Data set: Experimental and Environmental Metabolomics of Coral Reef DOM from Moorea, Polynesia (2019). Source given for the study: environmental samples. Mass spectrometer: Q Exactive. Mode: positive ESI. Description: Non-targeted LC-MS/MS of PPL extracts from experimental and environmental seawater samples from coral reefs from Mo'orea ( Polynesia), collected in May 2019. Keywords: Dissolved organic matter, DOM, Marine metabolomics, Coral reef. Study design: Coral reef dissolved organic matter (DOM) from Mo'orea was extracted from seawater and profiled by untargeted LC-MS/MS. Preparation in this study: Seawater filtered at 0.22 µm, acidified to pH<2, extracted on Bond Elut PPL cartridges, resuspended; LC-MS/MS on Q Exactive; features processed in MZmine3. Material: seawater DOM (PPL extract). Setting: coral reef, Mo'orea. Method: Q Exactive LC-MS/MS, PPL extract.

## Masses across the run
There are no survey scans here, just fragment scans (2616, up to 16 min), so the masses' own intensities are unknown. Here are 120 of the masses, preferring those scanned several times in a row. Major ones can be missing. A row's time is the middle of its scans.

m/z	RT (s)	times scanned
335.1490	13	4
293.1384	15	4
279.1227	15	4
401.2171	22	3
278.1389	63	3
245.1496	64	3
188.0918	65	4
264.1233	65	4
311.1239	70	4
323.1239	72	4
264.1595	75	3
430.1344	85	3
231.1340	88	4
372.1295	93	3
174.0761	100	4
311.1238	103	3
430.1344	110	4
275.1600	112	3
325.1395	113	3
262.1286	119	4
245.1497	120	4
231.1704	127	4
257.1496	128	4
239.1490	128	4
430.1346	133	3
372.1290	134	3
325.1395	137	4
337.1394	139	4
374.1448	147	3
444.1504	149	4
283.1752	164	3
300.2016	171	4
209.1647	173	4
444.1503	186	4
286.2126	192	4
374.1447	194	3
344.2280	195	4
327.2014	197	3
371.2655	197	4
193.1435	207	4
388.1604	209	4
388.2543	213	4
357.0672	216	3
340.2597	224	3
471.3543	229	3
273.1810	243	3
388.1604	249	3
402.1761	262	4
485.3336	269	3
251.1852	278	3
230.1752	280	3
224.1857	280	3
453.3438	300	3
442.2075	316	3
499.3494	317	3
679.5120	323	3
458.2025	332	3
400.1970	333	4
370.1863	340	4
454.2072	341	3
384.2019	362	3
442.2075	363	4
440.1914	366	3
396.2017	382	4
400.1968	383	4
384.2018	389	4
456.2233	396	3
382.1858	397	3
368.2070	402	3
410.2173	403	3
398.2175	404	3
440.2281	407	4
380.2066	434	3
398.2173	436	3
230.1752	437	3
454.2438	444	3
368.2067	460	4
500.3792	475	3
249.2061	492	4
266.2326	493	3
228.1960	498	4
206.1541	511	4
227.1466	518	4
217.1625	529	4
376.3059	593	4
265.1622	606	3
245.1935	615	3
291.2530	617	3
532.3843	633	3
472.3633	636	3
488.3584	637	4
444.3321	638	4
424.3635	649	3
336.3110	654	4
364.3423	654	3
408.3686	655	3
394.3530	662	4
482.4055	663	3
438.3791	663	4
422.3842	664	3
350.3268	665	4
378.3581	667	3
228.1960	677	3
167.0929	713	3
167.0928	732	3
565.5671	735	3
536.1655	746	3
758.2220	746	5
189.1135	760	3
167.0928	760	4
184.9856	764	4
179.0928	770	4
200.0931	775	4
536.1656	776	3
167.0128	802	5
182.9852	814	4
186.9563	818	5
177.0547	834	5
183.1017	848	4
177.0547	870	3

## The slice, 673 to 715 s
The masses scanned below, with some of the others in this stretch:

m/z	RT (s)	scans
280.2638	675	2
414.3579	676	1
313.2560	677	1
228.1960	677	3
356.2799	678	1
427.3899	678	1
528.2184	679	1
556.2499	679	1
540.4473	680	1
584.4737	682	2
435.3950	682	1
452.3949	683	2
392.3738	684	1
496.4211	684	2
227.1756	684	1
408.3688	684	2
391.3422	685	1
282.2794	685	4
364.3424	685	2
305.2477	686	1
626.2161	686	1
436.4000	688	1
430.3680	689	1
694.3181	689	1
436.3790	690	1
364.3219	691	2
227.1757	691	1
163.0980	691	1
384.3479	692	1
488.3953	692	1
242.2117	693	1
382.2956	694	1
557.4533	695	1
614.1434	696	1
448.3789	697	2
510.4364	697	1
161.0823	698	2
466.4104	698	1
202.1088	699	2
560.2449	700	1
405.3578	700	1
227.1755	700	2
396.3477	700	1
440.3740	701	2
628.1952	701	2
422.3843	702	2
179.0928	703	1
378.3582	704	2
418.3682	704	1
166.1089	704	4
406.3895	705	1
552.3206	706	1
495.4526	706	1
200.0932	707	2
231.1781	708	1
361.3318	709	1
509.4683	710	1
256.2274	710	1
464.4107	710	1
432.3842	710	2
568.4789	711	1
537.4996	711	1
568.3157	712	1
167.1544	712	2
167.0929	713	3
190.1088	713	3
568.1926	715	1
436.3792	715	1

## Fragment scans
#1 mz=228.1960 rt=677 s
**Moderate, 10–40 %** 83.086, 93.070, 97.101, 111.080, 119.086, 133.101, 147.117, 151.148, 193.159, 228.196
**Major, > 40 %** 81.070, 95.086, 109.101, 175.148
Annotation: The ion is C13H26NO2+. Class: Fatty Acyls.
Peak assignments:
228.196 = C13H26NO2+ precursor
193.159 = C13H21O+
175.148 = C13H19+
151.148 = C11H19+
147.117 = C11H15+
133.101 = C10H13+
119.086 = C9H11+
111.080 = C7H11O+
109.101 = C8H13+
97.101 = C7H13+
95.086 = C7H11+
93.070 = C7H9+
83.086 = C6H11+
81.070 = C6H9+

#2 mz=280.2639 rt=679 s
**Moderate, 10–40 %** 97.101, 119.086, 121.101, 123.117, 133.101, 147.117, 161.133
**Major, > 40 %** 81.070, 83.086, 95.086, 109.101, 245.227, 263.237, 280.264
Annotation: The ion is C18H34NO+. Class: Fatty Acyls.
Peak assignments:
280.264 = C18H34NO+ precursor
263.237 = C18H31O+
245.227 = C18H29+
147.117 = C11H15+
133.101 = C10H13+
123.117 = C9H15+
121.101 = C9H13+
119.086 = C9H11+
109.101 = C8H13+
97.101 = C7H13+
95.086 = C7H11+
83.086 = C6H11+
81.070 = C6H9+

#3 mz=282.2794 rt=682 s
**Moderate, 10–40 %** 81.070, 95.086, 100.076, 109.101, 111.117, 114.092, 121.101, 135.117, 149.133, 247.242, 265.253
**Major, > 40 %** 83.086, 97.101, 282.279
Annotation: The ion is C18H36NO+. Class: Fatty Acyls.
Peak assignments:
282.279 = C18H36NO+ precursor
265.253 = C18H33O+
247.242 = C18H31+
149.133 = C11H17+
135.117 = C10H15+
121.101 = C9H13+
114.092 = C6H12NO+
111.117 = C8H15+
109.101 = C8H13+
100.076 = C5H10NO+
97.101 = C7H13+
95.086 = C7H11+
83.086 = C6H11+
81.070 = C6H9+

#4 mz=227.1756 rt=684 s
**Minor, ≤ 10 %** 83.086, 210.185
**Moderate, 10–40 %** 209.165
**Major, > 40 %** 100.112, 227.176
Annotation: The ion is C12H23N2O2+.
Peak assignments:
227.176 = C12H23N2O2+ precursor
209.165 = C12H21N2O+
100.112 = C6H14N+
83.086 = C6H11+

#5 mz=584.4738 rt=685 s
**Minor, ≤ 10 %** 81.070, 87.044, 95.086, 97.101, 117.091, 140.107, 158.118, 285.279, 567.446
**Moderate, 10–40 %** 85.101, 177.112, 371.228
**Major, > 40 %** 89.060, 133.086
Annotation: The ion is C30H66NO9+. Class: Organooxygen compounds.
Peak assignments:
567.446 = C30H63O9+
371.228 = C16H35O9+
285.279 = C18H37O2+
177.112 = C8H17O4+
158.118 = C8H16NO2+
133.086 = C6H13O3+
117.091 = C6H13O2+
97.101 = C7H13+
95.086 = C7H11+
89.060 = C4H9O2+
87.044 = C4H7O2+
85.101 = C6H13+
81.070 = C6H9+

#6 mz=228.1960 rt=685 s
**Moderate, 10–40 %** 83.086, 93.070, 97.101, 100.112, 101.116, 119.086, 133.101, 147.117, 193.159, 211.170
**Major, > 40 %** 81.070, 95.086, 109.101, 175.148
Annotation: The ion is C13H26NO2+. Class: Fatty Acyls.
Peak assignments:
211.170 = C13H23O2+
193.159 = C13H21O+
175.148 = C13H19+
147.117 = C11H15+
133.101 = C10H13+
119.086 = C9H11+
109.101 = C8H13+
100.112 = C6H14N+
97.101 = C7H13+
95.086 = C7H11+
93.070 = C7H9+
83.086 = C6H11+
81.070 = C6H9+

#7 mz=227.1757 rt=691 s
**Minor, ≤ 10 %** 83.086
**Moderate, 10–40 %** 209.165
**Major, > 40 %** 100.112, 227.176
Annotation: The ion is C12H23N2O2+.
Peak assignments:
227.176 = C12H23N2O2+ precursor
209.165 = C12H21N2O+
100.112 = C6H14N+

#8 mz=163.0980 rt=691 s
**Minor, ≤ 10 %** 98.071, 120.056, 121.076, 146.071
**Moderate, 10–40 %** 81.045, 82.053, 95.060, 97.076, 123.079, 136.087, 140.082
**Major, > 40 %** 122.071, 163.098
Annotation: The ion is C8H11N4+.
Peak assignments:
163.098 = C8H11N4+ precursor
136.087 = C7H10N3+
123.079 = C6H9N3+•
122.071 = C6H8N3+
121.076 = C7H9N2+
97.076 = C5H9N2+
95.060 = C5H7N2+
81.045 = C4H5N2+

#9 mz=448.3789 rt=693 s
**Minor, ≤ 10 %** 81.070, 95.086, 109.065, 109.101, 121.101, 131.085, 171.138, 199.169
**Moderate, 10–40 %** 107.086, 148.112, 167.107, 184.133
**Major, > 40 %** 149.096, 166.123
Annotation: The ion is C28H50NO3+.
Peak assignments:
199.169 = C12H23O2+
184.133 = C10H18NO2+
171.138 = C10H19O2+
167.107 = C10H15O2+
166.123 = C10H16NO+
149.096 = C10H13O+
148.112 = C10H14N+
131.085 = C10H11+
121.101 = C9H13+
109.101 = C8H13+
109.065 = C7H9O+
107.086 = C8H11+
95.086 = C7H11+
81.070 = C6H9+

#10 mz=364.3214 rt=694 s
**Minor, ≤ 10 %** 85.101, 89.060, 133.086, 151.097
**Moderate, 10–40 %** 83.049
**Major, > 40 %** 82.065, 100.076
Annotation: The ion is C23H42NO2+.
Peak assignments:
100.076 = C5H10NO+
83.049 = C5H7O+
82.065 = C5H8N+

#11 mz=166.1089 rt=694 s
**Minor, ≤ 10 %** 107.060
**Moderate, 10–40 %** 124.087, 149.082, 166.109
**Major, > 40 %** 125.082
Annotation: The ion is C7H12N5+.
Peak assignments:
166.109 = C7H12N5+ precursor
149.082 = C7H9N4+
125.082 = C5H9N4+
124.087 = C6H10N3+

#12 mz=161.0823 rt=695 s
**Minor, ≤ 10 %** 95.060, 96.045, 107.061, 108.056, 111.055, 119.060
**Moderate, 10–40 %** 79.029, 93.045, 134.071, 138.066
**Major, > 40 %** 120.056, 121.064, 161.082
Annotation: The ion is C8H9N4+.
Peak assignments:
161.082 = C8H9N4+ precursor
134.071 = C7H8N3+
121.064 = C6H7N3+•
120.056 = C6H6N3+
93.045 = C5H5N2+
79.029 = C4H3N2+

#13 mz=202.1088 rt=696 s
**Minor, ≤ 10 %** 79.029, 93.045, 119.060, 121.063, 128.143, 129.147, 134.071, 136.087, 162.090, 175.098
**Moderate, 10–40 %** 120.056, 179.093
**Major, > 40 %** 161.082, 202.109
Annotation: The ion is C10H12N5+.
Peak assignments:
202.109 = C10H12N5+ precursor
175.098 = C9H11N4+
161.082 = C8H9N4+
134.071 = C7H8N3+
120.056 = C6H6N3+
93.045 = C5H5N2+
79.029 = C4H3N2+

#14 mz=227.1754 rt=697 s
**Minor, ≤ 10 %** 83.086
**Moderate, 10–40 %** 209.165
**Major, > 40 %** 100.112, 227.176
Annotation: The ion is C12H23N2O2+.
Peak assignments:
227.176 = C12H23N2O2+ precursor
209.165 = C12H21N2O+
100.112 = C6H14N+
83.086 = C6H11+

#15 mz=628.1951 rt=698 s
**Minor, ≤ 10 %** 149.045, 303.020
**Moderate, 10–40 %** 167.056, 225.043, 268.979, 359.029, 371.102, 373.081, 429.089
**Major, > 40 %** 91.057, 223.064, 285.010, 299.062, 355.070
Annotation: Likely siloxane background ion.

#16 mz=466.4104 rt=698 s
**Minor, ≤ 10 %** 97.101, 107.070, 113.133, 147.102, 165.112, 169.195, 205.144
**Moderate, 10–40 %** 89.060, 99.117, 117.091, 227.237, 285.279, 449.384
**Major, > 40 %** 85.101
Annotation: [M+NH4]+ of C25H52O6; a weak lead is CCCCCCCCCCCCOCC(C)OCC(C)OCC(C)OCCOCCO or something close to it. Class: Organooxygen compounds.
Peak assignments:
449.384 = C25H53O6+
227.237 = C15H31O+
205.144 = C10H21O4+
169.195 = C12H25+
165.112 = C7H17O4+
147.102 = C7H15O3+
117.091 = C6H13O2+
113.133 = C8H17+
107.070 = C4H11O3+
99.117 = C7H15+
97.101 = C7H13+
85.101 = C6H13+
Possible structures for C25H52O6 [M+NH4]+ (probability):
CCCCCCCCCCCCOCC(C)OCC(C)OCC(C)OCCOCCO (0.40)
none of these (0.60)

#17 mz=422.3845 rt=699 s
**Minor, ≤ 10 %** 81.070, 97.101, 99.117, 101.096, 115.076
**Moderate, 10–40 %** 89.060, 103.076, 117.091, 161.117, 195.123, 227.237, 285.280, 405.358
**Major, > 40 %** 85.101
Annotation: [M+NH4]+ of C23H48O5; a weak lead is 2-[2-[2-(2-pentadecoxyethoxy)ethoxy]ethoxy]ethanol, CCCCCCCCCCCCCCCOCCOCCOCCOCCO or something close to it. Class: Organooxygen compounds.
Peak assignments:
405.358 = C23H49O5+
227.237 = C15H31O+
195.123 = C8H19O5+
161.117 = C8H17O3+
117.091 = C6H13O2+
115.076 = C6H11O2+
103.076 = C5H11O2+
101.096 = C6H13O+
99.117 = C7H15+
97.101 = C7H13+
85.101 = C6H13+
81.070 = C6H9+
Possible structures for C23H48O5 [M+NH4]+ (probability):
2-[2-[2-(2-pentadecoxyethoxy)ethoxy]ethoxy]ethanol, CCCCCCCCCCCCCCCOCCOCCOCCOCCO (0.38)
1-[2-[2-[2-(2-ethoxyethoxy)ethoxy]ethoxy]ethoxy]tridecane, CCCCCCCCCCCCCOCCOCCOCCOCCOCC (0.04)
CC(C)CCCC(C)CCCC(C)CCOCCOCCOCCOCCO (0.03)
none of these (0.55)

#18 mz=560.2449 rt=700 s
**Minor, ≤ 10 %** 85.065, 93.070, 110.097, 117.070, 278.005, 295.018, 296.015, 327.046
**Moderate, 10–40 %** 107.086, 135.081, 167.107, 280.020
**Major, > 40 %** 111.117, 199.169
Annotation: Fragments with one fitting formula: 167.107 C10H15O2+, 135.081 C9H11O+, 111.117 C8H15+, 107.086 C8H11+, 93.070 C7H9+, 85.065 C5H9O+. Candidate ion formulas, none certain: C24H38N3O12+ 0.26.

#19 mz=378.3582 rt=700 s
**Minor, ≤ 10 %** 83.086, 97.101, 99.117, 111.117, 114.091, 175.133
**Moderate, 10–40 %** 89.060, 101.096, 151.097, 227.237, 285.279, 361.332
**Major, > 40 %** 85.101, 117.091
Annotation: [M+NH4]+ of C21H44O4; a weak lead is 1-[1-(1-dodecoxypropan-2-yloxy)propan-2-yloxy]propan-2-ol, CCCCCCCCCCCCOCC(C)OCC(C)OCC(C)O or something close to it. Class: Organooxygen compounds.
Peak assignments:
361.332 = C21H45O4+
285.279 = C18H37O2+
175.133 = C9H19O3+
151.097 = C6H15O4+
117.091 = C6H13O2+
111.117 = C8H15+
101.096 = C6H13O+
99.117 = C7H15+
97.101 = C7H13+
85.101 = C6H13+
83.086 = C6H11+

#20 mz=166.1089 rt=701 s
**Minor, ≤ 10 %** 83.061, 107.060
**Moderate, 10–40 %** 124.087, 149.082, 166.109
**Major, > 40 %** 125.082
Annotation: The ion is C7H12N5+.
Peak assignments:
166.109 = C7H12N5+ precursor
149.082 = C7H9N4+
125.082 = C5H9N4+
124.087 = C6H10N3+

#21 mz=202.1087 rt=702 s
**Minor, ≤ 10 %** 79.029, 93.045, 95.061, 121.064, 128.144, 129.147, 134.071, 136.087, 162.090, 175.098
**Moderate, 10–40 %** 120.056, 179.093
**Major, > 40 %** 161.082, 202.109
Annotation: The ion is C10H12N5+.
Peak assignments:
202.109 = C10H12N5+ precursor
175.098 = C9H11N4+
161.082 = C8H9N4+
134.071 = C7H8N3+
120.056 = C6H6N3+
93.045 = C5H5N2+
79.029 = C4H3N2+

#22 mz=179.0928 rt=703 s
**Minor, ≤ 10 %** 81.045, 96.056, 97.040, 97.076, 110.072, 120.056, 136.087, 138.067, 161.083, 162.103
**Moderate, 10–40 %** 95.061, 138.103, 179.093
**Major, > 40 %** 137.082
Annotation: The ion is C8H11N4O+.
Peak assignments:
179.093 = C8H11N4O+ precursor
161.083 = C8H9N4+
138.067 = C6H8N3O+
137.082 = C6H9N4+
136.087 = C7H10N3+
120.056 = C6H6N3+
110.072 = C5H8N3+
97.076 = C5H9N2+
97.040 = C4H5N2O+
96.056 = C4H6N3+
95.061 = C5H7N2+
81.045 = C4H5N2+

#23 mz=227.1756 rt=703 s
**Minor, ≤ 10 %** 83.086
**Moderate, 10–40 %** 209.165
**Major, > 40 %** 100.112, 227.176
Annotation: The ion is C12H23N2O2+.
Peak assignments:
227.176 = C12H23N2O2+ precursor
209.165 = C12H21N2O+
100.112 = C6H14N+

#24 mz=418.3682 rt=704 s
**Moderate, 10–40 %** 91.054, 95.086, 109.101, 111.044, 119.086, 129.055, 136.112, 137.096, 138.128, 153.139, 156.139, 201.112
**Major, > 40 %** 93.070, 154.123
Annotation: Tentative composition C27H48NO2+.
Peak assignments:
156.139 = C9H18NO+
154.123 = C9H16NO+
138.128 = C9H16N+
137.096 = C9H13O+
136.112 = C9H14N+
119.086 = C9H11+
111.044 = C6H7O2+
109.101 = C8H13+
95.086 = C7H11+
93.070 = C7H9+
91.054 = C7H7+

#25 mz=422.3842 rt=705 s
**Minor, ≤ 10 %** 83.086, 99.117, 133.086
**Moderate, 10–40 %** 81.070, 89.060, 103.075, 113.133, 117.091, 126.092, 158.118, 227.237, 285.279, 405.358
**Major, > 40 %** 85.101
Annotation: The ion is C23H52NO5+. Class: Organooxygen compounds.
Peak assignments:
405.358 = C23H49O5+
227.237 = C15H31O+
158.118 = C8H16NO2+
117.091 = C6H13O2+
113.133 = C8H17+
103.075 = C5H11O2+
99.117 = C7H15+
85.101 = C6H13+
83.086 = C6H11+
81.070 = C6H9+

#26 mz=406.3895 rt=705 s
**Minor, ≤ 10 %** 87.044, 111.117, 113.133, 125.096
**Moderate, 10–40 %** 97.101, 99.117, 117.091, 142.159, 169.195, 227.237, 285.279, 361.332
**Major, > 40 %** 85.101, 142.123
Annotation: Mass differences fit C2H7N to 361.332. Fragments with one fitting formula: 169.195 C12H25+, 142.159 C9H20N+, 142.123 C8H16NO+, 125.096 C8H13O+, 117.091 C6H13O2+, 113.133 C8H17+, 111.117 C8H15+, 99.117 C7H15+, 97.101 C7H13+, 87.044 C4H7O2+, 85.101 C6H13+.

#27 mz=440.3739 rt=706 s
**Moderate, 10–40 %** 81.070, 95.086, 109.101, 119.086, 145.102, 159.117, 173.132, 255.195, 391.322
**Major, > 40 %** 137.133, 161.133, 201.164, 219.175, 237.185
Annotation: The ion is C26H50NO4+.
Peak assignments:
391.322 = C25H43O3+
255.195 = C15H27O3+
237.185 = C15H25O2+
219.175 = C15H23O+
201.164 = C15H21+
173.132 = C13H17+
161.133 = C12H17+
159.117 = C12H15+
145.102 = C11H13+
137.133 = C10H17+
119.086 = C9H11+
109.101 = C8H13+
95.086 = C7H11+
81.070 = C6H9+

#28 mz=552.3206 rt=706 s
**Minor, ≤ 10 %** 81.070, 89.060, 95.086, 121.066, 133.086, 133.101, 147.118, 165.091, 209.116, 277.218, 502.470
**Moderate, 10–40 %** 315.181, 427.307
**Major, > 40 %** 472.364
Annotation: Mass differences fit SO3 to 472.364. Fragments with one fitting formula: 165.091 C10H13O2+, 133.086 C6H13O3+, 89.060 C4H9O2+.

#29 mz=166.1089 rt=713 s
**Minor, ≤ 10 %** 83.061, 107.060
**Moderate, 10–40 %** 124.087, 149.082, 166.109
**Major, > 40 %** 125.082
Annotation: The ion is C7H12N5+.
Peak assignments:
166.109 = C7H12N5+ precursor
149.082 = C7H9N4+
125.082 = C5H9N4+
124.087 = C6H10N3+

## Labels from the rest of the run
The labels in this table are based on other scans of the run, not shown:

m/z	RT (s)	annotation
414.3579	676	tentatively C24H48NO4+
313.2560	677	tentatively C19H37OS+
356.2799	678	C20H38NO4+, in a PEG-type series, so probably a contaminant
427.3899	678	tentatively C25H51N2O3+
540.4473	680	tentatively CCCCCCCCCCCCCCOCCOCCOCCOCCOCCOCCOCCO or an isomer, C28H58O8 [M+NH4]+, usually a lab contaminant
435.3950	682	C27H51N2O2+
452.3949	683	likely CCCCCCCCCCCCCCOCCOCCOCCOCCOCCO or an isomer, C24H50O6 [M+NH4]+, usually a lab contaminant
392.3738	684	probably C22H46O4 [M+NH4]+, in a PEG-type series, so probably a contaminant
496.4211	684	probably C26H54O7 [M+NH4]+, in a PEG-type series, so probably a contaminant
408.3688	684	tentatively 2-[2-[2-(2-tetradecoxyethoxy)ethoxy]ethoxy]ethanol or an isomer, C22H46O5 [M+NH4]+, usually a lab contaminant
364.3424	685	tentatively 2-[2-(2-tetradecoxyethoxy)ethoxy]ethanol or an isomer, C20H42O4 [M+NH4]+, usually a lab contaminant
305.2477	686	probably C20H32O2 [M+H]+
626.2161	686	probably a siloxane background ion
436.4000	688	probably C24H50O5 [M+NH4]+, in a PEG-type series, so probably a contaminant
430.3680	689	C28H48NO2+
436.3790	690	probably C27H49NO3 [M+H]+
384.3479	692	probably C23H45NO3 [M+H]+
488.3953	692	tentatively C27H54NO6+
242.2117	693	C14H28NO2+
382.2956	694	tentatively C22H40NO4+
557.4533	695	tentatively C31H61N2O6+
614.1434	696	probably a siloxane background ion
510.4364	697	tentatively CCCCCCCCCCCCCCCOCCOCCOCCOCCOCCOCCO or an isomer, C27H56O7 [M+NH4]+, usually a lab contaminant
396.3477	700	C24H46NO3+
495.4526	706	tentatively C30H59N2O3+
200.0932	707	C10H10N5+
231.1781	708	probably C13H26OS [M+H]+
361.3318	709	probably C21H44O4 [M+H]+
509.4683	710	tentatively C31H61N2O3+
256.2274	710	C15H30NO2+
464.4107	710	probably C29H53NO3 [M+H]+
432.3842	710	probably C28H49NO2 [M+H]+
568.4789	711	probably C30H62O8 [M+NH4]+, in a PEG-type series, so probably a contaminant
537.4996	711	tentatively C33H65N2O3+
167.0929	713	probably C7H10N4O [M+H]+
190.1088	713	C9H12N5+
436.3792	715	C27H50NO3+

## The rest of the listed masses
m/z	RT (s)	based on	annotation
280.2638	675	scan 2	C18H34NO+
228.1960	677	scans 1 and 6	C13H26NO2+
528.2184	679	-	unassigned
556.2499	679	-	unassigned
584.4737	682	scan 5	C30H66NO9+, in a PEG-type series, so probably a contaminant
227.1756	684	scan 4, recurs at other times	C12H23N2O2+ (perhaps background, or a peak's tail)
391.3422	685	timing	probably [M+H]+ of the molecule that gives 408.3688 (C22H46O5), usually a lab contaminant
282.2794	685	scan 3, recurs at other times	C18H36NO+ (perhaps background, or a peak's tail)
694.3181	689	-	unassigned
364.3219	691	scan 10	C23H42NO2+
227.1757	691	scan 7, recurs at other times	C12H23N2O2+ (perhaps background, or a peak's tail)
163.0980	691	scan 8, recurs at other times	C8H11N4+ (perhaps background, or a peak's tail)
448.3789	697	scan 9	C28H50NO3+
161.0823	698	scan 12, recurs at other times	C8H9N4+ (perhaps background, or a peak's tail)
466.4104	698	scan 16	tentatively CCCCCCCCCCCCOCC(C)OCC(C)OCC(C)OCCOCCO or an isomer, C25H52O6 [M+NH4]+, usually a lab contaminant
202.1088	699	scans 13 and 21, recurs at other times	C10H12N5+ (perhaps background, or a peak's tail)
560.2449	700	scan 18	unassigned
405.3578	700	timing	probably [M+H]+ of the molecule that gives 422.3843 (C23H48O5), usually a lab contaminant
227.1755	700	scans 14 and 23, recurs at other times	C12H23N2O2+ (perhaps background, or a peak's tail)
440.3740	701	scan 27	C26H50NO4+
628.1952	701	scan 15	probably a siloxane background ion
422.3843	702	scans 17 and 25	tentatively 2-[2-[2-(2-pentadecoxyethoxy)ethoxy]ethoxy]ethanol or an isomer, C23H48O5 [M+NH4]+, usually a lab contaminant
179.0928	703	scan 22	C8H11N4O+
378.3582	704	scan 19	tentatively 1-[1-(1-dodecoxypropan-2-yloxy)propan-2-yloxy]propan-2-ol or an isomer, C21H44O4 [M+NH4]+, usually a lab contaminant
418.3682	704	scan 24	tentatively C27H48NO2+
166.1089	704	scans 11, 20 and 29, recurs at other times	C7H12N5+ (perhaps background, or a peak's tail)
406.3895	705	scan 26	unassigned
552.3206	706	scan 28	unassigned
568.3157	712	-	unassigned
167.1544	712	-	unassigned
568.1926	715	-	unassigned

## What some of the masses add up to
- At 684 s, 2 masses probably come from one molecule, tentatively 2-[2-[2-(2-tetradecoxyethoxy)ethoxy]ethoxy]ethanol or an isomer (C22H46O5), usually a lab contaminant: 408.3688 [M+NH4]+ and 391.3422 [M+H]+.
- At 702 s, 2 masses probably come from one molecule, tentatively 2-[2-[2-(2-pentadecoxyethoxy)ethoxy]ethoxy]ethanol or an isomer (C23H48O5), usually a lab contaminant: 422.3843 [M+NH4]+ and 405.3578 [M+H]+.